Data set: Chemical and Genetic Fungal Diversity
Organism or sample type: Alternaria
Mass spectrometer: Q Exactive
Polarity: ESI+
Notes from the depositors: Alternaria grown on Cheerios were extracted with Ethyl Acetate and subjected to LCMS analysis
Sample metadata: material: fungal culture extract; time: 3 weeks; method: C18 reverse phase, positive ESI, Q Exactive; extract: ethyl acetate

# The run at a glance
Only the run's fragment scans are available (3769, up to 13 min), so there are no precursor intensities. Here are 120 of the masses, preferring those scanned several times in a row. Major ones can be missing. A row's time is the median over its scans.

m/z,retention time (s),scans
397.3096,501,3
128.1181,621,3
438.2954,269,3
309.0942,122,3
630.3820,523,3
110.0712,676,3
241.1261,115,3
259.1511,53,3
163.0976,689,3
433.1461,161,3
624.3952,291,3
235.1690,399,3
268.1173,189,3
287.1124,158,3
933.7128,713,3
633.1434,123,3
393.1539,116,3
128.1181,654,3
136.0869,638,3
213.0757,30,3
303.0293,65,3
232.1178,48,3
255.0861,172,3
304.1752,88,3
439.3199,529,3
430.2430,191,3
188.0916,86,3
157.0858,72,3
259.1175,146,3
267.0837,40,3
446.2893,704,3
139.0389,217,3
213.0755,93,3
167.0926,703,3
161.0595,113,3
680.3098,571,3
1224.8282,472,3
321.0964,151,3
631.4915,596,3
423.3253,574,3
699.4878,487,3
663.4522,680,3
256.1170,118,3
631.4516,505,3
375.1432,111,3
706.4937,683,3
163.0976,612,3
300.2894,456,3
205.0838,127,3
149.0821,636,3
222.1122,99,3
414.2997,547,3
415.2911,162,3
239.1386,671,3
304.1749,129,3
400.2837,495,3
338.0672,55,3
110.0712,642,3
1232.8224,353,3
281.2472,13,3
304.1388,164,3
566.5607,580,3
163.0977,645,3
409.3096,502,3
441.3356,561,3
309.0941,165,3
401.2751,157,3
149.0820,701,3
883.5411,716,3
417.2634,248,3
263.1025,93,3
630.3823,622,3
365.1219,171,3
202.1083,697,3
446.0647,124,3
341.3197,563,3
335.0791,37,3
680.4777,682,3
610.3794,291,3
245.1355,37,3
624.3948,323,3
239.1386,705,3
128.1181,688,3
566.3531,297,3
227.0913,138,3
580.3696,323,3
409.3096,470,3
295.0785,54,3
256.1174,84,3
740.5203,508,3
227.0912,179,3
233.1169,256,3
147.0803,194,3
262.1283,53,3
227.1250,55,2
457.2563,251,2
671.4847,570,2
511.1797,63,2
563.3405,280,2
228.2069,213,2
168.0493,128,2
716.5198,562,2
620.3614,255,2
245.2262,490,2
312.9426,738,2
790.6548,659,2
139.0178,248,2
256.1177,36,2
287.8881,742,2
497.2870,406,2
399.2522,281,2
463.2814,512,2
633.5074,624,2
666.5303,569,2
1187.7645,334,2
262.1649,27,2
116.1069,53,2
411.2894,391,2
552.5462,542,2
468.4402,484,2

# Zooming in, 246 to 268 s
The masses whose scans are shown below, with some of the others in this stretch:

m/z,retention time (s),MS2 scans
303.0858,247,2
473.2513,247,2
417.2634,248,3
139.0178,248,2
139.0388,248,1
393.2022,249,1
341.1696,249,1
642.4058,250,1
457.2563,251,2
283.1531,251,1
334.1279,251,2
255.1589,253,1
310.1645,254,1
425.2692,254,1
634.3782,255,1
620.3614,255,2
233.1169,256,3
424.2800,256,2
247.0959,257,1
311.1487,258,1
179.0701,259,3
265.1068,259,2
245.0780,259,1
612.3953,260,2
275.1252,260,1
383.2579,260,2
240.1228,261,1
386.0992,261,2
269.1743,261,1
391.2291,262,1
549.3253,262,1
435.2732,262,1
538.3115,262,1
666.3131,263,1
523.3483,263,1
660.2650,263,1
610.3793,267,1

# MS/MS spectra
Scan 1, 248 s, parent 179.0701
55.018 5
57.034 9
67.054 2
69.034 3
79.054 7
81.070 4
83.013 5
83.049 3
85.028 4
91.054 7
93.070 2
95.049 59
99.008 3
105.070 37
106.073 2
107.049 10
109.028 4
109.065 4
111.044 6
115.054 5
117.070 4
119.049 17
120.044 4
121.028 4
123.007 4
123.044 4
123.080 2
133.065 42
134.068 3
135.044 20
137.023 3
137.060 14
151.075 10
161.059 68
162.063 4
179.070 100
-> Likely formula C10H10O3 ([M+H]+, ion C10H11O3+). (p = 0.87).
Peak assignments: m/z 179.070 C10H11O3+ precursor; m/z 161.059 C10H9O2+ (loss of H2O); m/z 151.075 C9H11O2+ (loss of CO); m/z 137.060 C8H9O2+ (loss of C2H2O); m/z 137.023 C7H5O3+ (loss of C3H6); m/z 135.044 C8H7O2+ (loss of C2H4O); m/z 133.065 C9H9O+ (loss of CH2O2); m/z 123.044 C7H7O2+ (loss of C3H4O); m/z 121.028 C7H5O2+ (loss of C3H6O); m/z 119.049 C8H7O+ (loss of C2H4O2); m/z 117.070 C9H9+ (loss of CH2O3); m/z 115.054 C9H7+ (loss of CH2O2 + H2O); m/z 111.044 C6H7O2+ (loss of C4H4O); m/z 109.065 C7H9O+ (loss of C3H2O2); m/z 109.028 C6H5O2+ (loss of C4H6O); m/z 107.049 C7H7O+ (loss of C3H4O2); m/z 105.070 C8H9+ (loss of C2H2O3); m/z 99.008 C4H3O3+ (loss of C6H8); m/z 95.049 C6H7O+ (loss of C4H4O2); m/z 91.054 C7H7+ (loss of C3H4O3); m/z 85.028 C4H5O2+ (loss of C6H6O); m/z 83.049 C5H7O+ (loss of C5H4O2); m/z 83.013 C4H3O2+ (loss of C6H8O); m/z 81.070 C6H9+ (loss of C4H2O3); m/z 79.054 C6H7+ (loss of C4H4O3); m/z 69.034 C4H5O+ (loss of C6H6O2); m/z 57.034 C3H5O+ (loss of C7H6O2); m/z 55.018 C3H3O+ (loss of C7H8O2)

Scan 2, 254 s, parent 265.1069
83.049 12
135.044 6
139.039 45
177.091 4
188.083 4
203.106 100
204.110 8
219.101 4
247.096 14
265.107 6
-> The ion is C14H17O5+. (p = 1.00).
Peak assignments: m/z 265.107 C14H17O5+ precursor; m/z 247.096 C14H15O4+ (loss of H2O); m/z 203.106 C13H15O2+ (loss of CH2O3); m/z 139.039 C7H7O3+ (loss of C7H10O2); m/z 135.044 C8H7O2+ (loss of C6H10O3); m/z 83.049 C5H7O+ (loss of C9H10O4)

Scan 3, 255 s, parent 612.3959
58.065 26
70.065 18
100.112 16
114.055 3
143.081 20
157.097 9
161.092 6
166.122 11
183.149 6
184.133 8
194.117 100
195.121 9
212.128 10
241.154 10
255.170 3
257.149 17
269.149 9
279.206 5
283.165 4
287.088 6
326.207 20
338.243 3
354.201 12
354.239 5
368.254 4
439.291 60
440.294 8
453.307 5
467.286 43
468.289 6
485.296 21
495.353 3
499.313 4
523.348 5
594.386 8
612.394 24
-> Best ion formula, uncertain: C30H54N5O8+. This ion alone may not settle the call. (p = 0.72).
Peak assignments: m/z 612.394 C30H54N5O8+ precursor; m/z 594.386 C30H52N5O7+ (loss of H2O); m/z 523.348 C27H47N4O6+ (loss of C3H7NO2); m/z 499.313 C24H43N4O7+ (loss of C6H11NO); m/z 485.296 C23H41N4O7+ (loss of C7H13NO); m/z 467.286 C23H39N4O6+ (loss of C7H15NO2); m/z 453.307 C23H41N4O5+ (loss of C7H13NO3); m/z 439.291 C22H39N4O5+ (loss of C8H15NO3); m/z 354.239 C18H32N3O4+; m/z 354.201 C17H28N3O5+; m/z 326.207 C16H28N3O4+; m/z 287.088 C11H15N2O7+; m/z 279.206 C16H27N2O2+; m/z 269.149 C13H21N2O4+; m/z 257.149 C12H21N2O4+; m/z 241.154 C12H21N2O3+; m/z 212.128 C11H18NO3+; m/z 194.117 C11H16NO2+; m/z 184.133 C10H18NO2+; m/z 183.149 C10H19N2O+; m/z 166.122 C10H16NO+; m/z 161.092 C6H13N2O3+; m/z 157.097 C7H13N2O2+; m/z 143.081 C6H11N2O2+; m/z 100.112 C6H14N+; m/z 70.065 C4H8N+; m/z 58.065 C3H8N+

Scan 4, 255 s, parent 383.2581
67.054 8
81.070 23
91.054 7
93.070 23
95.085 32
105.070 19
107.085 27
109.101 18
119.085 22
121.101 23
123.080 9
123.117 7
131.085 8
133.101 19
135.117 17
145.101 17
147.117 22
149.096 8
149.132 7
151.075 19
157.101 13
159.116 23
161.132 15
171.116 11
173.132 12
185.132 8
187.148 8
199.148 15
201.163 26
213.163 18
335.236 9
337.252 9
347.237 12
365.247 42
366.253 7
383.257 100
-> Best ion formula, uncertain: C25H35O3+. (p = 0.81).
Peak assignments: m/z 383.257 C25H35O3+ precursor; m/z 365.247 C25H33O2+ (loss of H2O); m/z 347.237 C25H31O+ (loss of 2 H2O); m/z 337.252 C24H33O+ (loss of CH2O2); m/z 335.236 C24H31O+ (loss of CH4O2); m/z 213.163 C16H21+ (loss of C9H14O3); m/z 201.163 C15H21+ (loss of C10H14O3); m/z 199.148 C15H19+ (loss of C10H16O3); m/z 187.148 C14H19+ (loss of C11H16O3); m/z 185.132 C14H17+ (loss of C11H18O3); m/z 173.132 C13H17+; m/z 171.116 C13H15+; m/z 161.132 C12H17+; m/z 159.116 C12H15+; m/z 157.101 C12H13+; m/z 151.075 C9H11O2+; m/z 149.132 C11H17+; m/z 149.096 C10H13O+; m/z 147.117 C11H15+; m/z 145.101 C11H13+; m/z 135.117 C10H15+; m/z 133.101 C10H13+; m/z 131.085 C10H11+; m/z 123.117 C9H15+; m/z 123.080 C8H11O+; m/z 119.085 C9H11+; m/z 109.101 C8H13+; m/z 107.085 C8H11+; m/z 105.070 C8H9+; m/z 95.085 C7H11+; m/z 93.070 C7H9+; m/z 91.054 C7H7+; m/z 81.070 C6H9+; m/z 67.054 C5H7+

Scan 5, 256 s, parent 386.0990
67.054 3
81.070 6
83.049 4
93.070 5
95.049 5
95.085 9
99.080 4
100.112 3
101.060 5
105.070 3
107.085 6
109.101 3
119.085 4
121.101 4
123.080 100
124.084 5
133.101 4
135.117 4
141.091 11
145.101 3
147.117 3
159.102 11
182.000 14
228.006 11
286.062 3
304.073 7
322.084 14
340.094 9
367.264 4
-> Neutral losses: CH2O2 + H2O to 322.084. Candidate ion formulas, none certain: C16H21NO8P+ 0.76; C21H17NNaO5+ 0.13. Top candidate: [M+H]+ of C16H20NO8P. Under C16H21NO8P+: peaks explained: 340.094 C15H19NO6P+, 322.084 C15H17NO5P+, 304.073 C15H15NO4P+, 228.006 C8H7NO5P+, 182.000 C7H5NO3P+, 159.102 C8H15O3+, 141.091 C8H13O2+, 135.117 C10H15+, 133.101 C10H13+, 123.080 C8H11O+, 107.085 C8H11+, 101.060 C5H9O2+, 95.085 C7H11+, 95.049 C6H7O+, 93.070 C7H9+, 81.070 C6H9+. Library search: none.

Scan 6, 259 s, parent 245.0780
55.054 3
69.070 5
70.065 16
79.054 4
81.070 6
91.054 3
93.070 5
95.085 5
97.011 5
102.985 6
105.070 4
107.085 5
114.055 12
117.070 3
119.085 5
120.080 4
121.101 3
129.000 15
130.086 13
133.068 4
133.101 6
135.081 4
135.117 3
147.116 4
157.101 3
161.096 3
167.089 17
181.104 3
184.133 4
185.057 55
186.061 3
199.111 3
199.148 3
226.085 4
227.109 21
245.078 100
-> Neutral losses: C2H4O2 to 185.057. By mass alone: 135.081 C9H11O+, 133.101 C10H13+, 130.086 C6H12NO2+, 119.085 C9H11+, 117.070 C9H9+, 114.055 C5H8NO2+, 107.085 C8H11+, 105.070 C8H9+, 95.085 C7H11+, 93.070 C7H9+, 91.054 C7H7+, 81.070 C6H9+, 79.054 C6H7+, 70.065 C4H8N+, 69.070 C5H9+, 55.054 C4H7+. Often a marker: 70.065 (proline immonium); isomers are possible. Formula: undetermined. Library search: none.

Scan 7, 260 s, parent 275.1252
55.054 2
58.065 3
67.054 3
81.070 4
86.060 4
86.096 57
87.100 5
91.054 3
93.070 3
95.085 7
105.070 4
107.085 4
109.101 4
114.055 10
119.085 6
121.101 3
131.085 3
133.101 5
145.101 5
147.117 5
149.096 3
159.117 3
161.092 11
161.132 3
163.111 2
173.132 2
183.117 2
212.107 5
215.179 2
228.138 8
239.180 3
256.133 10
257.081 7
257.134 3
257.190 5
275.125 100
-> By mass alone: 161.092 C6H13N2O3+, 159.117 C12H15+, 147.117 C11H15+, 145.101 C11H13+, 133.101 C10H13+, 131.085 C10H11+, 119.085 C9H11+, 114.055 C5H8NO2+, 109.101 C8H13+, 107.085 C8H11+, 105.070 C8H9+, 95.085 C7H11+, 93.070 C7H9+, 91.054 C7H7+, 86.096 C5H12N+, 86.060 C4H8NO+, 81.070 C6H9+, 58.065 C3H8N+. Often a marker: 86.096 (leucine or isoleucine immonium); isomers are possible. Formula: undetermined. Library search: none.

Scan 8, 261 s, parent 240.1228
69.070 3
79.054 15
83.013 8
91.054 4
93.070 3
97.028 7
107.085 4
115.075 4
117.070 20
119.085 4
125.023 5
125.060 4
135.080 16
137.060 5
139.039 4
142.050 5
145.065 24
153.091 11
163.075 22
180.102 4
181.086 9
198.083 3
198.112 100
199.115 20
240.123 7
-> Likely formula C12H17NO4 ([M+H]+, ion C12H18NO4+). (p = 0.92).
Peak assignments: m/z 240.123 C12H18NO4+ precursor; m/z 198.112 C10H16NO3+ (loss of C2H2O); m/z 181.086 C10H13O3+ (loss of C2H5NO); m/z 180.102 C10H14NO2+ (loss of C2H4O2); m/z 163.075 C10H11O2+ (loss of C2H7NO2); m/z 153.091 C9H13O2+ (loss of C3H5NO2); m/z 145.065 C10H9O+; m/z 142.050 C6H8NO3+ (loss of C6H10O); m/z 139.039 C7H7O3+ (loss of C5H11NO); m/z 137.060 C8H9O2+ (loss of C4H9NO2); m/z 135.080 C9H11O+ (loss of C3H7NO3); m/z 125.023 C6H5O3+ (loss of C6H13NO); m/z 119.085 C9H11+ (loss of C3H7NO4); m/z 117.070 C9H9+ (loss of C3H9NO4); m/z 97.028 C5H5O2+ (loss of C7H13NO2); m/z 91.054 C7H7+ (loss of C5H11NO4); m/z 83.013 C4H3O2+ (loss of C8H15NO2); m/z 79.054 C6H7+ (loss of C6H11NO4)

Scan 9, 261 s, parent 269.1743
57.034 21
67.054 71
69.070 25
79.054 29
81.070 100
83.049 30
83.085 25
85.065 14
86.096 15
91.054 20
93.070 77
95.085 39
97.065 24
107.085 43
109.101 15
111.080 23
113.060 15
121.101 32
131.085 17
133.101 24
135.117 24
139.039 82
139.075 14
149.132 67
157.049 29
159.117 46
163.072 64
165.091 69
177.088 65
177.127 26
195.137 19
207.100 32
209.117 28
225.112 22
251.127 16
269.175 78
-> By mass alone: 157.049 C7H9O4+, 149.132 C11H17+, 139.039 C7H7O3+, 135.117 C10H15+, 133.101 C10H13+, 113.060 C6H9O2+, 111.080 C7H11O+, 109.101 C8H13+, 107.085 C8H11+, 97.065 C6H9O+, 95.085 C7H11+, 93.070 C7H9+, 91.054 C7H7+, 86.096 C5H12N+, 85.065 C5H9O+, 83.085 C6H11+, 83.049 C5H7O+, 81.070 C6H9+, 79.054 C6H7+, 69.070 C5H9+, 67.054 C5H7+, 57.034 C3H5O+. Often a marker: 91.054 (benzyl or tropylium), 86.096 (leucine or isoleucine immonium); isomers are possible. Formula: undetermined. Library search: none.

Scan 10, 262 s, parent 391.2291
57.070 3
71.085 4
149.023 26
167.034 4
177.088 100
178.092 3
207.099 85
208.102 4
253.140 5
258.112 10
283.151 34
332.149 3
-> Formula C15H30N6O6, ion [M+H]+. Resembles Hexa(methoxymethyl)melamine (COCN(COC)c1nc(N(COC)COC)nc(N(COC)COC)n1) but not peak for peak; possibly an isomer.
Peak assignments: m/z 207.099 C8H11N6O+; m/z 177.088 C7H9N6+

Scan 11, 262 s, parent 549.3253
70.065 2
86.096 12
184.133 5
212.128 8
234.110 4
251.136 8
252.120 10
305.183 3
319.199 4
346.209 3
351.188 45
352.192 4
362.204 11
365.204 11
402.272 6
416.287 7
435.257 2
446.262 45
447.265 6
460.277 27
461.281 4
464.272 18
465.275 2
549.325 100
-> Best ion formula, uncertain: C26H46N4NaO7+. (p = 0.59).
Peak assignments: m/z 549.325 C26H46N4NaO7+ precursor; m/z 464.272 C22H39N3NaO6+ (loss of C4H7NO); m/z 460.277 C23H39N3NaO5+ (loss of C3H7NO2); m/z 446.262 C22H37N3NaO5+ (loss of C4H9NO2); m/z 435.257 C20H36N4NaO5+ (loss of C6H10O2); m/z 416.287 C22H39N3NaO3+ (loss of C4H7NO4); m/z 402.272 C21H37N3NaO3+ (loss of C5H9NO4); m/z 362.204 C17H29N3NaO4+ (loss of C9H17NO3); m/z 346.209 C17H29N3NaO3+; m/z 319.199 C16H28N2NaO3+; m/z 252.120 C11H19NNaO4+; m/z 251.136 C11H20N2NaO3+; m/z 234.110 C11H17NNaO3+; m/z 212.128 C11H18NO3+; m/z 184.133 C10H18NO2+; m/z 86.096 C5H12N+; m/z 70.065 C4H8N+

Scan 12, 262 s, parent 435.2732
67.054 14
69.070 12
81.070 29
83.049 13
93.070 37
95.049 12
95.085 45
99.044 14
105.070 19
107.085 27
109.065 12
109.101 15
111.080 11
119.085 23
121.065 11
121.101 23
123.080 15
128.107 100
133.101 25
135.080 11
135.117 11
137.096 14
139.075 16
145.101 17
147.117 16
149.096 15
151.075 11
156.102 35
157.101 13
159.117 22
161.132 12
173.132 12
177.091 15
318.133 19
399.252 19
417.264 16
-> Best ion formula, uncertain: C25H39O6+. (p = 0.81).
Peak assignments: m/z 417.264 C25H37O5+ (loss of H2O); m/z 399.252 C25H35O4+ (loss of 2 H2O); m/z 177.091 C11H13O2+; m/z 173.132 C13H17+; m/z 161.132 C12H17+; m/z 159.117 C12H15+; m/z 157.101 C12H13+; m/z 151.075 C9H11O2+; m/z 149.096 C10H13O+; m/z 147.117 C11H15+; m/z 145.101 C11H13+; m/z 139.075 C8H11O2+; m/z 137.096 C9H13O+; m/z 135.117 C10H15+; m/z 135.080 C9H11O+; m/z 133.101 C10H13+; m/z 123.080 C8H11O+; m/z 121.065 C8H9O+; m/z 119.085 C9H11+; m/z 111.080 C7H11O+; m/z 109.101 C8H13+; m/z 109.065 C7H9O+; m/z 107.085 C8H11+; m/z 105.070 C8H9+; m/z 99.044 C5H7O2+; m/z 95.085 C7H11+; m/z 95.049 C6H7O+; m/z 93.070 C7H9+; m/z 83.049 C5H7O+; m/z 81.070 C6H9+; m/z 69.070 C5H9+; m/z 67.054 C5H7+

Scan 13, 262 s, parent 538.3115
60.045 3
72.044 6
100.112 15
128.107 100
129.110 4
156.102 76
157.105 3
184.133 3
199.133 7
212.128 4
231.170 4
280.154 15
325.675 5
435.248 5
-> Candidate ion formulas, none certain: C27H44N3O8+ 0.65. Under C27H44N3O8+: assigned product ions: 435.248 C23H35N2O6+, 280.154 C15H22NO4+, 231.170 C11H23N2O3+, 199.133 C11H19O3+, 156.102 C8H14NO2+, 128.107 C7H14NO+, 100.112 C6H14N+, 72.044 C3H6NO+. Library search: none.

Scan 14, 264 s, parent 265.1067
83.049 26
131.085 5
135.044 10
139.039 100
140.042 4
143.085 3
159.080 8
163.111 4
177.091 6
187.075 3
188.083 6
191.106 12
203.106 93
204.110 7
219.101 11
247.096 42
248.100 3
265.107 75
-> The ion is C14H17O5+. (p = 1.00).
Peak assignments: m/z 265.107 C14H17O5+ precursor; m/z 247.096 C14H15O4+ (loss of H2O); m/z 219.101 C13H15O3+ (loss of CH2O2); m/z 203.106 C13H15O2+ (loss of CH2O3); m/z 191.106 C12H15O2+ (loss of C2H2O3); m/z 177.091 C11H13O2+ (loss of C3H4O3); m/z 159.080 C11H11O+ (loss of C3H6O4); m/z 139.039 C7H7O3+ (loss of C7H10O2); m/z 135.044 C8H7O2+ (loss of C6H10O3); m/z 131.085 C10H11+ (loss of C4H6O5); m/z 83.049 C5H7O+ (loss of C9H10O4)

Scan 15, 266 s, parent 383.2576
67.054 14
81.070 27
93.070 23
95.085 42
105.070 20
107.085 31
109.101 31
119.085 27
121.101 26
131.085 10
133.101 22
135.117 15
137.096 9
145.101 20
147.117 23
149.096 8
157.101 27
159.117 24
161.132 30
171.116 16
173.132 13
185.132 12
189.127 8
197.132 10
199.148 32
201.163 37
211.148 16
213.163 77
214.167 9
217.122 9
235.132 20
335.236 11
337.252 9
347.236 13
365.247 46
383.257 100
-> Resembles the [M+H-H2O]+ spectrum of 9-acetyl-17-hydroxy-10,14-dimethyl-20-oxahexacyclo[11.9.0.0<2,10>.0<4,9>.0<14, 19>.0<19,21>]docosane (CC(=O)C12CCCCC1CC1C3CC4OC45CC(O)CCC5(C)C3CCC12C, m/z 369.2788); the precursor differs by +O -H2. (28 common, 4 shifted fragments) Ion formula C25H35O3+. Treat the relationship as a lead only.
Peak assignments: m/z 383.257 C25H35O3+ precursor; m/z 365.247 C25H33O2+ (loss of H2O); m/z 347.236 C25H31O+ (loss of 2 H2O); m/z 217.122 C14H17O2+ (loss of C11H18O); m/z 213.163 C16H21+ (loss of C9H14O3); m/z 211.148 C16H19+ (loss of C9H16O3); m/z 201.163 C15H21+ (loss of C10H14O3); m/z 199.148 C15H19+ (loss of C10H16O3); m/z 197.132 C15H17+ (loss of C10H18O3); m/z 189.127 C13H17O+ (loss of C12H18O2); m/z 185.132 C14H17+ (loss of C11H18O3); m/z 173.132 C13H17+; m/z 171.116 C13H15+; m/z 161.132 C12H17+; m/z 159.117 C12H15+; m/z 157.101 C12H13+; m/z 149.096 C10H13O+; m/z 147.117 C11H15+; m/z 145.101 C11H13+; m/z 135.117 C10H15+; m/z 133.101 C10H13+; m/z 131.085 C10H11+; m/z 119.085 C9H11+; m/z 109.101 C8H13+; m/z 107.085 C8H11+; m/z 105.070 C8H9+; m/z 95.085 C7H11+; m/z 93.070 C7H9+; m/z 81.070 C6H9+; m/z 67.054 C5H7+

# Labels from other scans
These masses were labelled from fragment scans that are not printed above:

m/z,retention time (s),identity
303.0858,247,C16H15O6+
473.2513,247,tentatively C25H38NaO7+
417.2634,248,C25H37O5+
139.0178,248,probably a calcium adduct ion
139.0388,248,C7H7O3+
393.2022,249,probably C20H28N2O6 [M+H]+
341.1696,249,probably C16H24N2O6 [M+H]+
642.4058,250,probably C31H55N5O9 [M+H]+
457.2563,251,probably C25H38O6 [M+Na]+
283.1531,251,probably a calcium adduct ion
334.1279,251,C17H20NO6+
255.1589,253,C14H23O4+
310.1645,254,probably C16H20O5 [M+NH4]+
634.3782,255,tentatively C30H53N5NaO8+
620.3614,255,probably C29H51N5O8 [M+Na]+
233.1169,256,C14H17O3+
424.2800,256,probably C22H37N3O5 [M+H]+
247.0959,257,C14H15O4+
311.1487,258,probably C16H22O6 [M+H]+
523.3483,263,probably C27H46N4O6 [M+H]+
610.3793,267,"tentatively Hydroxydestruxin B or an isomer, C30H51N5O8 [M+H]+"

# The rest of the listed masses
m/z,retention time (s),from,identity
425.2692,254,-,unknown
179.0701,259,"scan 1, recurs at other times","probably C10H10O3 [M+H]+ (perhaps background, or a peak's tail)"
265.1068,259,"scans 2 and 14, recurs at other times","C14H17O5+ (perhaps background, or a peak's tail)"
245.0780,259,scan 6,unknown
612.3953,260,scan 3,tentatively C30H54N5O8+
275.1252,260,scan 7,unknown
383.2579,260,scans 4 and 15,tentatively C25H35O3+
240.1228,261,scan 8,probably C12H17NO4 [M+H]+
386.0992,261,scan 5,unknown
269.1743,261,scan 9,unknown
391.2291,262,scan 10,"tentatively Hexa(methoxymethyl)melamine or an isomer, C15H30N6O6 [M+H]+, usually a lab contaminant"
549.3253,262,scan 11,tentatively C26H46N4NaO7+
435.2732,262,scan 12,tentatively C25H39O6+
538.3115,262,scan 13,unknown
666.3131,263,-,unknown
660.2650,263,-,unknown